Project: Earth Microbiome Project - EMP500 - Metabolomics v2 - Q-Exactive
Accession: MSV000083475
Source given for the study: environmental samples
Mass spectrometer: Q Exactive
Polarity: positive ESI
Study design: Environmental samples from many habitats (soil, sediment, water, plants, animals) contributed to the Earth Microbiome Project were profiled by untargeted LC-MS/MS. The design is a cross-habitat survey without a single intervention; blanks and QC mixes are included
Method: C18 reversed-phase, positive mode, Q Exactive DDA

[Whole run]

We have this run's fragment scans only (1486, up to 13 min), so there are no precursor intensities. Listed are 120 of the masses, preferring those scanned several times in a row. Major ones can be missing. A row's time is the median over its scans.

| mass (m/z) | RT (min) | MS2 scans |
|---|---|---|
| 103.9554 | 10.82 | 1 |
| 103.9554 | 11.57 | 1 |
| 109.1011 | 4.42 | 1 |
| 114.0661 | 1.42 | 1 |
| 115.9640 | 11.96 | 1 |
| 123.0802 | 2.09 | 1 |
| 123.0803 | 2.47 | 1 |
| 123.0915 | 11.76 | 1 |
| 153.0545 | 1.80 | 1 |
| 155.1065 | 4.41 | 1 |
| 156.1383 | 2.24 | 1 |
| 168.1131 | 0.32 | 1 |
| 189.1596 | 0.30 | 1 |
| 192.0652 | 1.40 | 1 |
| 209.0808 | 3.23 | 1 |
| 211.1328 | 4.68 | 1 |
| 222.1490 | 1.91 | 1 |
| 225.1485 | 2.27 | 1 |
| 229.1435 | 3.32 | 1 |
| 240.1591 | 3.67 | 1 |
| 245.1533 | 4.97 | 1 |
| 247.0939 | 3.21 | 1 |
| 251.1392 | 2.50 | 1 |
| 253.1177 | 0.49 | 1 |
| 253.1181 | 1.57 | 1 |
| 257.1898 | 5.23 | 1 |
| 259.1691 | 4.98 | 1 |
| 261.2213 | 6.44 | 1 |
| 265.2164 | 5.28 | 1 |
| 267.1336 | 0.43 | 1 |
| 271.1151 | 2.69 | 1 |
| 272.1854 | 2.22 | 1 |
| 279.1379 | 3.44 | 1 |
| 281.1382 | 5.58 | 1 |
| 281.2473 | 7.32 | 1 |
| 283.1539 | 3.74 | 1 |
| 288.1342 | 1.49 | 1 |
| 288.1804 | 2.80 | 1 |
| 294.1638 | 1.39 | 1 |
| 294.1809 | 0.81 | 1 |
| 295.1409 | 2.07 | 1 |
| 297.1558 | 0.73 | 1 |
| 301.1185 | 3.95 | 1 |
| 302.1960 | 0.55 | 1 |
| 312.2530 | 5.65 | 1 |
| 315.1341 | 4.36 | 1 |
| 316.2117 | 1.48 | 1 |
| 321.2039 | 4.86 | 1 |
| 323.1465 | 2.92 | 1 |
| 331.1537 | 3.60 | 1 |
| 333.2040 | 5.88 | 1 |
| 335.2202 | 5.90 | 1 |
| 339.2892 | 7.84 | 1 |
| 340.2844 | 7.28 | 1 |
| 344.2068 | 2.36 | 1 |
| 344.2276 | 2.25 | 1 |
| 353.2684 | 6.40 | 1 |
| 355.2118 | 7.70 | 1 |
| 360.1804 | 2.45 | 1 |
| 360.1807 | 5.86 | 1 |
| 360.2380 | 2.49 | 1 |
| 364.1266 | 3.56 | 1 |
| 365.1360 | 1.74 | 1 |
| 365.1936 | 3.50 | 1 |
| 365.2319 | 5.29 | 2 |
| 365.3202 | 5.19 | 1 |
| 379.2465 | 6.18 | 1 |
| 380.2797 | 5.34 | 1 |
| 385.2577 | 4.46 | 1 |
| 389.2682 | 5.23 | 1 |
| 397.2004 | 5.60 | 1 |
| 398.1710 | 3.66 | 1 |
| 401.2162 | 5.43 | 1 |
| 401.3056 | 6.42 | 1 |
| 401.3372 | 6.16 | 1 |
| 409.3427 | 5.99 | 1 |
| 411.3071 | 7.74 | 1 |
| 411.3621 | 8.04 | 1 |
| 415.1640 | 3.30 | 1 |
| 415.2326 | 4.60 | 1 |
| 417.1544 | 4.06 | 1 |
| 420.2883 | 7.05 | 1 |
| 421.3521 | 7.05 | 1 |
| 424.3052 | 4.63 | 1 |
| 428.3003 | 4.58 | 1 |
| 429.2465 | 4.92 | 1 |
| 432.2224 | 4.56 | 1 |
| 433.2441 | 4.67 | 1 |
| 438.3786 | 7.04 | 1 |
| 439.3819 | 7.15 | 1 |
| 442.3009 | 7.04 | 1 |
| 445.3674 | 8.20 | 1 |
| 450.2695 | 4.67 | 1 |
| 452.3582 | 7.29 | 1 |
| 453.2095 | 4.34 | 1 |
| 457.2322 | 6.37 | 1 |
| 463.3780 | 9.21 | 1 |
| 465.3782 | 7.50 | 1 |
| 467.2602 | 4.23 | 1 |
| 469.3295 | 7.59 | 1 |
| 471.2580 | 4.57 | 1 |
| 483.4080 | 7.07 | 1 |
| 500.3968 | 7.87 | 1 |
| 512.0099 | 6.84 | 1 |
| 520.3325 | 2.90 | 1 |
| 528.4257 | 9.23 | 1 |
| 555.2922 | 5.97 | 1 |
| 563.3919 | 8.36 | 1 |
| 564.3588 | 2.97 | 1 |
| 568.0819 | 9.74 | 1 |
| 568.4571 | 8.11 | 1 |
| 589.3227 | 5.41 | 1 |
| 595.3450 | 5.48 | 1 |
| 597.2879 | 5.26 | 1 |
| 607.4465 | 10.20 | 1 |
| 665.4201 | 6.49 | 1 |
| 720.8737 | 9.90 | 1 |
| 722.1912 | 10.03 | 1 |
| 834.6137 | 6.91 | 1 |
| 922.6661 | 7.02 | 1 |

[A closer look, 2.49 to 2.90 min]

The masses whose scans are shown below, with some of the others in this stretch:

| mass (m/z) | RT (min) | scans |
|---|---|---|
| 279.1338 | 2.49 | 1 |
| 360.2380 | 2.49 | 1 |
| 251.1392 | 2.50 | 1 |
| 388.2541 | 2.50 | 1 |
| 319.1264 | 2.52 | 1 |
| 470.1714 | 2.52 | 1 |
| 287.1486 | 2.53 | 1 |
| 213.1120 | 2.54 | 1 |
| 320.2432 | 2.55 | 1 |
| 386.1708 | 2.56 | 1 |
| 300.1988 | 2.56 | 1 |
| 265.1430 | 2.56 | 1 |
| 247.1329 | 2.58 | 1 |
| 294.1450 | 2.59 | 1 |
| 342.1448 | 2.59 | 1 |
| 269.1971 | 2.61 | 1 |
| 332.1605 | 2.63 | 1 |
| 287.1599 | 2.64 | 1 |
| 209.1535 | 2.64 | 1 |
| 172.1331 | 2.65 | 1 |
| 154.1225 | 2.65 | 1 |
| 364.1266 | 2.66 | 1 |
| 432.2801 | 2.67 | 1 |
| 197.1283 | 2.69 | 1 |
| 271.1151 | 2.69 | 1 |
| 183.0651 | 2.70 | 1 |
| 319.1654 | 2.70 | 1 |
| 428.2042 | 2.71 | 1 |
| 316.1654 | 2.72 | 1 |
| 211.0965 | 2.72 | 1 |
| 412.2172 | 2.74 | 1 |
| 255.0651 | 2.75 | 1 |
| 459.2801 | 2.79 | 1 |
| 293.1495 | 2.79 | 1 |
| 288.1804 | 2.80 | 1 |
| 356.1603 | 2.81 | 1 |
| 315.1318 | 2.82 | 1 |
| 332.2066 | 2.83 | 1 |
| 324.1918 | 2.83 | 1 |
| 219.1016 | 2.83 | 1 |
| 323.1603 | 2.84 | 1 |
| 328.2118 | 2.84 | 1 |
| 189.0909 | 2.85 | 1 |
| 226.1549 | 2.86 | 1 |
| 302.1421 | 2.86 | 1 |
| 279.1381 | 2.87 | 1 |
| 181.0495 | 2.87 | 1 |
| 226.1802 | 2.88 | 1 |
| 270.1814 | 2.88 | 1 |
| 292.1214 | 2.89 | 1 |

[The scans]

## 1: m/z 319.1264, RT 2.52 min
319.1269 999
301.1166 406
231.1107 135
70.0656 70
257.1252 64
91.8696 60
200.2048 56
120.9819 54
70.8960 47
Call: Best ion formula, uncertain: C14H20N2NaO5+. A better scan would help confirm this. (p = 0.81).
Peak assignments:
70.0656 C4H8N+
231.1107 C11H16N2NaO2+
257.1252 C13H18N2NaO2+
301.1166 C14H18N2NaO4+
319.1269 C14H20N2NaO5+ precursor

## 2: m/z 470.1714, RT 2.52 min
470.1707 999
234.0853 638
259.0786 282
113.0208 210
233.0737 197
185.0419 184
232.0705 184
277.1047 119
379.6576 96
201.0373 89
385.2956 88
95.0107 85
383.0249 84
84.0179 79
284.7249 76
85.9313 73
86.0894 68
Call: Ranked ion formulas (unconfirmed): C22H29N3NaO5S+, score 0.11.

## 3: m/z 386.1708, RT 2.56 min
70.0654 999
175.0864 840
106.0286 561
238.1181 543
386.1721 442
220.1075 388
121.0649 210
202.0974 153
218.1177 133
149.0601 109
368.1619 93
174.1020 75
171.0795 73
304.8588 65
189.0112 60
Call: Best ion formula, uncertain: C20H24N3O5+. (p = 0.75).
Peak assignments:
70.0654 C4H8N+
106.0286 C6H4NO+
121.0649 C8H9O+
149.0601 C9H9O2+
171.0795 C12H11O+
174.1020 C10H12N3+
175.0864 C10H11N2O+
202.0974 C11H12N3O+
218.1177 C13H16NO2+
220.1075 C11H14N3O2+
238.1181 C11H16N3O3+
386.1721 C20H24N3O5+ precursor

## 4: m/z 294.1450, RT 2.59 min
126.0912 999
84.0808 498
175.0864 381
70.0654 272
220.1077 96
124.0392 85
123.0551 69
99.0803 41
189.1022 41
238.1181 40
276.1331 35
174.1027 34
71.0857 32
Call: Likely formula C14H19N3O4 ([M+H]+, ion C14H20N3O4+). (p = 0.97). Likely class: Carboxylic acids and derivatives.
Peak assignments:
70.0654 C4H8N+
84.0808 C5H10N+
99.0803 C6H11O+
123.0551 C6H7N2O+
124.0392 C6H6NO2+
126.0912 C7H12NO+
175.0864 C10H11N2O+
189.1022 C11H13N2O+
220.1077 C11H14N3O2+
Structure candidates for C14H19N3O4 [M+H]+, most likely first:
CC(=O)NC(CCCCNC(=O)c1cccnc1)C(=O)O (in silico) (0.12)
CC(=O)NCCCCC(NC(=O)c1cccnc1)C(=O)O (in silico) (0.07)
none of these (0.81)

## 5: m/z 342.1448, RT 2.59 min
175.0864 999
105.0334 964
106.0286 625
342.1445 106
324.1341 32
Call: Likely formula C18H19N3O4 ([M+H]+, ion C18H20N3O4+). (p = 0.96). Likely class: Carboxylic acids and derivatives.
Peak assignments:
105.0334 C7H5O+
106.0286 C6H4NO+
175.0864 C10H11N2O+
342.1445 C18H20N3O4+ precursor
Structure candidates for C18H19N3O4 [M+H]+, most likely first:
O=C(NCCCC(NC(=O)c1cccnc1)C(=O)O)c1ccccc1 (in silico) (0.14)
O=C(NCCCC(NC(=O)c1ccccc1)C(=O)O)c1cccnc1 (in silico) (0.11)
none of these (0.75)

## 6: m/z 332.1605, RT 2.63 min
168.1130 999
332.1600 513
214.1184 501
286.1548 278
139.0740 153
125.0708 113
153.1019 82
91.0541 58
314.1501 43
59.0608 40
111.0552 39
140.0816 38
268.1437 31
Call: Likely formula C17H21N3O4 ([M+H]+, ion C17H22N3O4+). (p = 0.98). Likely class: Carboxylic acids and derivatives.
Peak assignments:
59.0608 C2H7N2+
91.0541 C7H7+
125.0708 C6H9N2O+
139.0740 C6H9N3O+•
153.1019 C8H13N2O+
168.1130 C8H14N3O+
214.1184 C9H16N3O3+
286.1548 C16H20N3O2+
314.1501 C17H20N3O3+
332.1600 C17H22N3O4+ precursor

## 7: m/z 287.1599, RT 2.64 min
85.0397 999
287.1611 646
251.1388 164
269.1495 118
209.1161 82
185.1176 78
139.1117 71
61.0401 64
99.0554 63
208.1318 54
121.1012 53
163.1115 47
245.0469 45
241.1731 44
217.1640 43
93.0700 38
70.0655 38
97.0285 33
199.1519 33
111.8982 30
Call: Likely formula C13H22N2O5 ([M+H]+, ion C13H23N2O5+). (p = 0.82).
Peak assignments:
85.0397 C3H5N2O+
99.0554 C4H7N2O+
121.1012 C9H13+
139.1117 C9H15O+
163.1115 C11H15O+
185.1176 C10H17O3+
209.1161 C12H17O3+
251.1388 C13H19N2O3+
269.1495 C13H21N2O4+
287.1611 C13H23N2O5+ precursor
Structure candidates for C13H22N2O5 [M+H]+, most likely first:
O=C(O)CCCCCCCC(C(=O)O)C1CNC(=O)N1 (in silico) (0.13)
none of these (0.87)

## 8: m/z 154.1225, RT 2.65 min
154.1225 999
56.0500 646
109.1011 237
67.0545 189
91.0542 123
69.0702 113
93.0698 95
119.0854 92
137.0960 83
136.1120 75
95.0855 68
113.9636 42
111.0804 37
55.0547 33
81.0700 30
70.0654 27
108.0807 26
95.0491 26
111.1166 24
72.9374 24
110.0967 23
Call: Composition C9H16NO+; not identified further. (p = 1.00).
Peak assignments:
55.0547 C4H7+
56.0500 C3H6N+
67.0545 C5H7+
69.0702 C5H9+
70.0654 C4H8N+
81.0700 C6H9+
91.0542 C7H7+
93.0698 C7H9+
95.0855 C7H11+
109.1011 C8H13+
111.0804 C7H11O+
119.0854 C9H11+
136.1120 C9H14N+
137.0960 C9H13O+
154.1225 C9H16NO+ precursor
Structure candidates for C9H17NO2 [M+H-H2O]+, most likely first:
gabapentin, NCC1(CC(=O)O)CCCCC1 (0.09)
9-iminononanoic acid, N=CCCCCCCCC(=O)O (0.04)
none of these (0.87)

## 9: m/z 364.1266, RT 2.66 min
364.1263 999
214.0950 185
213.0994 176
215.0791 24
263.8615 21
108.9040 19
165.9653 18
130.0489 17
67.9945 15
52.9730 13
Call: Elutes with scan 5, and together they fit one molecule, C18H19N3O4, as [M+H]+ there and [M+Na]+ here. So this ion is probably C18H19N3NaO4+.
Peak assignments:
130.0489 C5H8NO3+
213.0994 C11H14N2NaO+
214.0950 C10H13N3NaO+
215.0791 C10H12N2NaO2+
364.1263 C18H19N3NaO4+ precursor

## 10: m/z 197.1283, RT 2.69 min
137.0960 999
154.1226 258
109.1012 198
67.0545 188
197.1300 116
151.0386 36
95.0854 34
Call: Composition C10H17N2O2+; not identified further. (p = 1.00).
Peak assignments:
67.0545 C5H7+
109.1012 C8H13+
137.0960 C9H13O+
154.1226 C9H16NO+
197.1300 C10H17N2O2+ precursor

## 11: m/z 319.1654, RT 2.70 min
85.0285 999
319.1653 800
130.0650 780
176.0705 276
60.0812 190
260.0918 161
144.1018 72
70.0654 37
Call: Tentatively C[N+](C)(C)CC(CC(=O)[O-])OC(=O)Cc1c[nH]c2ccccc12 (C17H22N2O4, [M+H]+). (p = 0.61). Likely class: Indoles and derivatives.
Peak assignments:
60.0812 C3H10N+
85.0285 C4H5O2+
130.0650 C9H8N+
144.1018 C7H14NO2+
176.0705 C10H10NO2+
260.0918 C14H14NO4+
319.1653 C17H23N2O4+ precursor
Structure candidates for C17H22N2O4 [M+H]+, most likely first:
C[N+](C)(C)CC(CC(=O)[O-])OC(=O)Cc1c[nH]c2ccccc12 (0.61)
none of these (0.39)

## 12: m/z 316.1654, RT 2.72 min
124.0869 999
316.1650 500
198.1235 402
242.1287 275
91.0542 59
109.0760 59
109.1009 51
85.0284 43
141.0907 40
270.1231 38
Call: Likely formula C17H21N3O3 ([M+H]+, ion C17H22N3O3+). (p = 0.99). Likely class: Carboxylic acids and derivatives.
Peak assignments:
85.0284 C4H5O2+
91.0542 C7H7+
109.0760 C6H9N2+
109.1009 C8H13+
124.0869 C6H10N3+
141.0907 C8H13O2+
198.1235 C9H16N3O2+
242.1287 C14H16N3O+
316.1650 C17H22N3O3+ precursor

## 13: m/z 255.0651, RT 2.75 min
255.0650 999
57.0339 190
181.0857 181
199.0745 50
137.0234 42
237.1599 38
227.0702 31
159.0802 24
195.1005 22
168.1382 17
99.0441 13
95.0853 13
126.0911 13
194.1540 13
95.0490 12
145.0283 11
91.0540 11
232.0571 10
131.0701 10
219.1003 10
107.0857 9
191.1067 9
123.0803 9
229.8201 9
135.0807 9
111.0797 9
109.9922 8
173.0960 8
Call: Likely formula C15H10O4 ([M+H]+, ion C15H11O4+). (p = 0.73).
Peak assignments:
57.0339 C3H5O+
91.0540 C7H7+
137.0234 C7H5O3+
145.0283 C9H5O2+
199.0745 C13H11O2+
227.0702 C14H11O3+
255.0650 C15H11O4+ precursor
Structure candidates for C15H10O4 [M+H]+, most likely first:
Daidzein, O=c1c(-c2ccc(O)cc2)coc2cc(O)ccc12 (0.26)
Hispidol, O=C1C(=Cc2ccc(O)cc2)Oc2cc(O)ccc21 (0.06)
none of these (0.68)

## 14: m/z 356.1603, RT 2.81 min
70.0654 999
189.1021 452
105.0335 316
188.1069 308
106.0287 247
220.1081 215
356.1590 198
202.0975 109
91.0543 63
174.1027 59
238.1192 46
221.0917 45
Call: Likely formula C19H21N3O4 ([M+H]+, ion C19H22N3O4+). (p = 0.98).
Peak assignments:
70.0654 C4H8N+
91.0543 C7H7+
105.0335 C7H5O+
106.0287 C6H4NO+
174.1027 C10H12N3+
188.1069 C12H14NO+
189.1021 C11H13N2O+
202.0975 C11H12N3O+
220.1081 C11H14N3O2+
221.0917 C11H13N2O3+
238.1192 C11H16N3O3+
356.1590 C19H22N3O4+ precursor

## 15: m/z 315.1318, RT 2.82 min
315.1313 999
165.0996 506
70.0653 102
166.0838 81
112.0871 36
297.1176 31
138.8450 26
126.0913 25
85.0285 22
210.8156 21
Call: Likely formula C15H20N2O4 ([M+Na]+, ion C15H20N2NaO4+). This ion alone may not settle the call. (p = 0.81).
Peak assignments:
70.0653 C4H8N+
85.0285 C4H5O2+
126.0913 C7H12NO+
165.0996 C7H14N2NaO+
166.0838 C7H13NNaO2+
315.1313 C15H20N2NaO4+ precursor

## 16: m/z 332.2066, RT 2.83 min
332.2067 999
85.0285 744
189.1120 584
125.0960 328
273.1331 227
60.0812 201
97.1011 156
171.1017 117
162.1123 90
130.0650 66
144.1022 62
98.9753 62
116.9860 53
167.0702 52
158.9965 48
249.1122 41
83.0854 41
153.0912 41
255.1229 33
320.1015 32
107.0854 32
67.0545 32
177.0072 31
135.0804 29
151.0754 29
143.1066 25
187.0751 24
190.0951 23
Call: Level 3: CAR 9:1;O2 | C16H29NO6 | [M+H]+. Only the carbons, unsaturation and extra oxygens of the chain are known.
Peak assignments:
60.0812 C3H10N+
67.0545 C5H7+
83.0854 C6H11+
85.0285 C4H5O2+
97.1011 C7H13+
107.0854 C8H11+
125.0960 C8H13O+
130.0650 C9H8N+
144.1022 C7H14NO2+
153.0912 C9H13O2+
162.1123 C7H16NO3+
167.0702 C9H11O3+
171.1017 C9H15O3+
189.1120 C9H17O4+
255.1229 C13H19O5+
273.1331 C13H21O6+
332.2067 C16H30NO6+ precursor

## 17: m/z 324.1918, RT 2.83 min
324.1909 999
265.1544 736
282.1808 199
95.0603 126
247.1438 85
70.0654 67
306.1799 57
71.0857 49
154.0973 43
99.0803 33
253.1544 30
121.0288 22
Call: Best ion formula, uncertain: C16H26N3O4+. (p = 0.83).
Peak assignments:
70.0654 C4H8N+
71.0857 C5H11+
95.0603 C5H7N2+
99.0803 C6H11O+
154.0973 C7H12N3O+
247.1438 C14H19N2O2+
253.1544 C13H21N2O3+
265.1544 C14H21N2O3+
282.1808 C14H24N3O3+
324.1909 C16H26N3O4+ precursor

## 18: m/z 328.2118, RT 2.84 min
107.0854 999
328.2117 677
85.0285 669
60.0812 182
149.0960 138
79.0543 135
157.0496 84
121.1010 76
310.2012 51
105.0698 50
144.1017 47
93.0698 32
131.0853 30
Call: Fragments are those of a acylcarnitine. Mass fits CAR 10:2;O, C17H29NO5, as [M+H]+.
Peak assignments:
60.0812 C3H10N+
79.0543 C6H7+
85.0285 C4H5O2+
105.0698 C8H9+
107.0854 C8H11+
121.1010 C9H13+
144.1017 C7H14NO2+
149.0960 C10H13O+
157.0496 C7H9O4+
310.2012 C17H28NO4+
328.2117 C17H30NO5+ precursor

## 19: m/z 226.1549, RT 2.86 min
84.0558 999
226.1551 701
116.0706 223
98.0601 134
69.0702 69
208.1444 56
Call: Best ion formula, uncertain: C11H20N3O2+. (p = 0.85).
Peak assignments:
69.0702 C5H9+
84.0558 C3H6N3+
98.0601 C5H8NO+
116.0706 C5H10NO2+
208.1444 C11H18N3O+
226.1551 C11H20N3O2+ precursor

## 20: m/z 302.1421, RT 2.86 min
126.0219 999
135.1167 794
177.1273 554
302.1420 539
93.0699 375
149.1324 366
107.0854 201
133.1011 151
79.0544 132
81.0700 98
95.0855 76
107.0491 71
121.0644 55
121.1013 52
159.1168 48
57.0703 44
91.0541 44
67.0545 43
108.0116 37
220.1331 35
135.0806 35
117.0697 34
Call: Level 3: related to FA 18:3 amide of taurine, with -C6H12 (-84.0939 Da). 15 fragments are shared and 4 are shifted. Likely C14H23NO4S, observed as [M+H]+. The link is tentative.
Peak assignments:
67.0545 C5H7+
79.0544 C6H7+
81.0700 C6H9+
93.0699 C7H9+
95.0855 C7H11+
107.0854 C8H11+
108.0116 C2H6NO2S+
117.0697 C9H9+
121.0644 C8H9O+
121.1013 C9H13+
126.0219 C2H8NO3S+
133.1011 C10H13+
135.1167 C10H15+
149.1324 C11H17+
159.1168 C12H15+
177.1273 C12H17O+
302.1420 C14H24NO4S+ precursor

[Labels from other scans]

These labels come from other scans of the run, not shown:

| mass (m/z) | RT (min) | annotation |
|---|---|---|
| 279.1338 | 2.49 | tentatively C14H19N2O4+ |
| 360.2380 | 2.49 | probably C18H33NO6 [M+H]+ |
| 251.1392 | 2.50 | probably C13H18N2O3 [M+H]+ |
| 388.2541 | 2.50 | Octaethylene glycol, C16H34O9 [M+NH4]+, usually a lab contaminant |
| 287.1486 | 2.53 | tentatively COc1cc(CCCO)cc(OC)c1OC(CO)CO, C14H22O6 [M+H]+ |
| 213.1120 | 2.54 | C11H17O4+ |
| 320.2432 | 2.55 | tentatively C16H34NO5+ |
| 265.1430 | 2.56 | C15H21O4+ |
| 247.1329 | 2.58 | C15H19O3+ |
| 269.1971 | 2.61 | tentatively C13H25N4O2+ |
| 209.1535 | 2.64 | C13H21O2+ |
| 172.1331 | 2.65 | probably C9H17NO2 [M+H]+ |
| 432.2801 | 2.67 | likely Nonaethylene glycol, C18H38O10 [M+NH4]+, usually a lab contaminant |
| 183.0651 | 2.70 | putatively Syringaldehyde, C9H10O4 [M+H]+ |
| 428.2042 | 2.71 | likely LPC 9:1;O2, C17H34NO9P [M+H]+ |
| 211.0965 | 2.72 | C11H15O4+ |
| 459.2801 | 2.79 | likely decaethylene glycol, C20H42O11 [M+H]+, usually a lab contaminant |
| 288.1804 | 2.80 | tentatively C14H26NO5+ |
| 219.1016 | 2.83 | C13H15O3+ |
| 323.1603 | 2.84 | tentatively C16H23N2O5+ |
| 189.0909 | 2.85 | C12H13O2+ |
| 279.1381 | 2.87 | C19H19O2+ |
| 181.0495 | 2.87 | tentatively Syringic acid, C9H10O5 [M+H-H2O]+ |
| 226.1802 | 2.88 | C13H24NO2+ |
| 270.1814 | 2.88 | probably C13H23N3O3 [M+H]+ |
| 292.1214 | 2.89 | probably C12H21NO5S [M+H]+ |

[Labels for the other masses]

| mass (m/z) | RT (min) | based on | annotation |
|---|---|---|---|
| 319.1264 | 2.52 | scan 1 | tentatively C14H20N2NaO5+ |
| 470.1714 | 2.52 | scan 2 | unknown |
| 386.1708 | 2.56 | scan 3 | tentatively C20H24N3O5+ |
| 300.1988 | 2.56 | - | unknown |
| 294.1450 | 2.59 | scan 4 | probably C14H19N3O4 [M+H]+ |
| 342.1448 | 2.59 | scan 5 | probably C18H19N3O4 [M+H]+ |
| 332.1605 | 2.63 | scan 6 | probably C17H21N3O4 [M+H]+ |
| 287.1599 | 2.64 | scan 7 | probably C13H22N2O5 [M+H]+ |
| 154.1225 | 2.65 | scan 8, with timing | probably [M+H-H2O]+ of the molecule that gives 172.1331 (C9H17NO2) |
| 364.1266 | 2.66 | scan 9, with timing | probably [M+Na]+ of the molecule that gives 342.1448 (C18H19N3O4) |
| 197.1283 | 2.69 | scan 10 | C10H17N2O2+ |
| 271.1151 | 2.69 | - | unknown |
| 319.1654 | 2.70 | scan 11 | tentatively C[N+](C)(C)CC(CC(=O)[O-])OC(=O)Cc1c[nH]c2ccccc12, C17H22N2O4 [M+H]+ |
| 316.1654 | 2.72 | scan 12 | probably C17H21N3O3 [M+H]+ |
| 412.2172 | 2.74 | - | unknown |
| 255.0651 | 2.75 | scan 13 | probably C15H10O4 [M+H]+ |
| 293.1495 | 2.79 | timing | probably [M+H]+ of the molecule that gives 315.1318 (C15H20N2O4) |
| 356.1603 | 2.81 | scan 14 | probably C19H21N3O4 [M+H]+ |
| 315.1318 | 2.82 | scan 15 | probably C15H20N2O4 [M+Na]+ |
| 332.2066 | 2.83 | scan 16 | CAR 9:1;O2, C16H29NO6 [M+H]+ |
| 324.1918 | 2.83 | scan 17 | tentatively C16H26N3O4+ |
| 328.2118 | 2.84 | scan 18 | CAR 10:2;O, C17H29NO5 [M+H]+ |
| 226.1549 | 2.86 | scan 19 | tentatively C11H20N3O2+ |
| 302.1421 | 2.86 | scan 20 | probably C14H23NO4S [M+H]+ |

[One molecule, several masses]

- At 2.59 min, 2 masses probably come from one molecule, C18H19N3O4: 342.1448 [M+H]+ and 364.1266 [M+Na]+.
- At 2.65 min, 2 masses probably come from one molecule, C9H17NO2: 172.1331 [M+H]+ and 154.1225 [M+H-H2O]+.
- At 2.82 min, 2 masses probably come from one molecule, C15H20N2O4: 315.1318 [M+Na]+ and 293.1495 [M+H]+.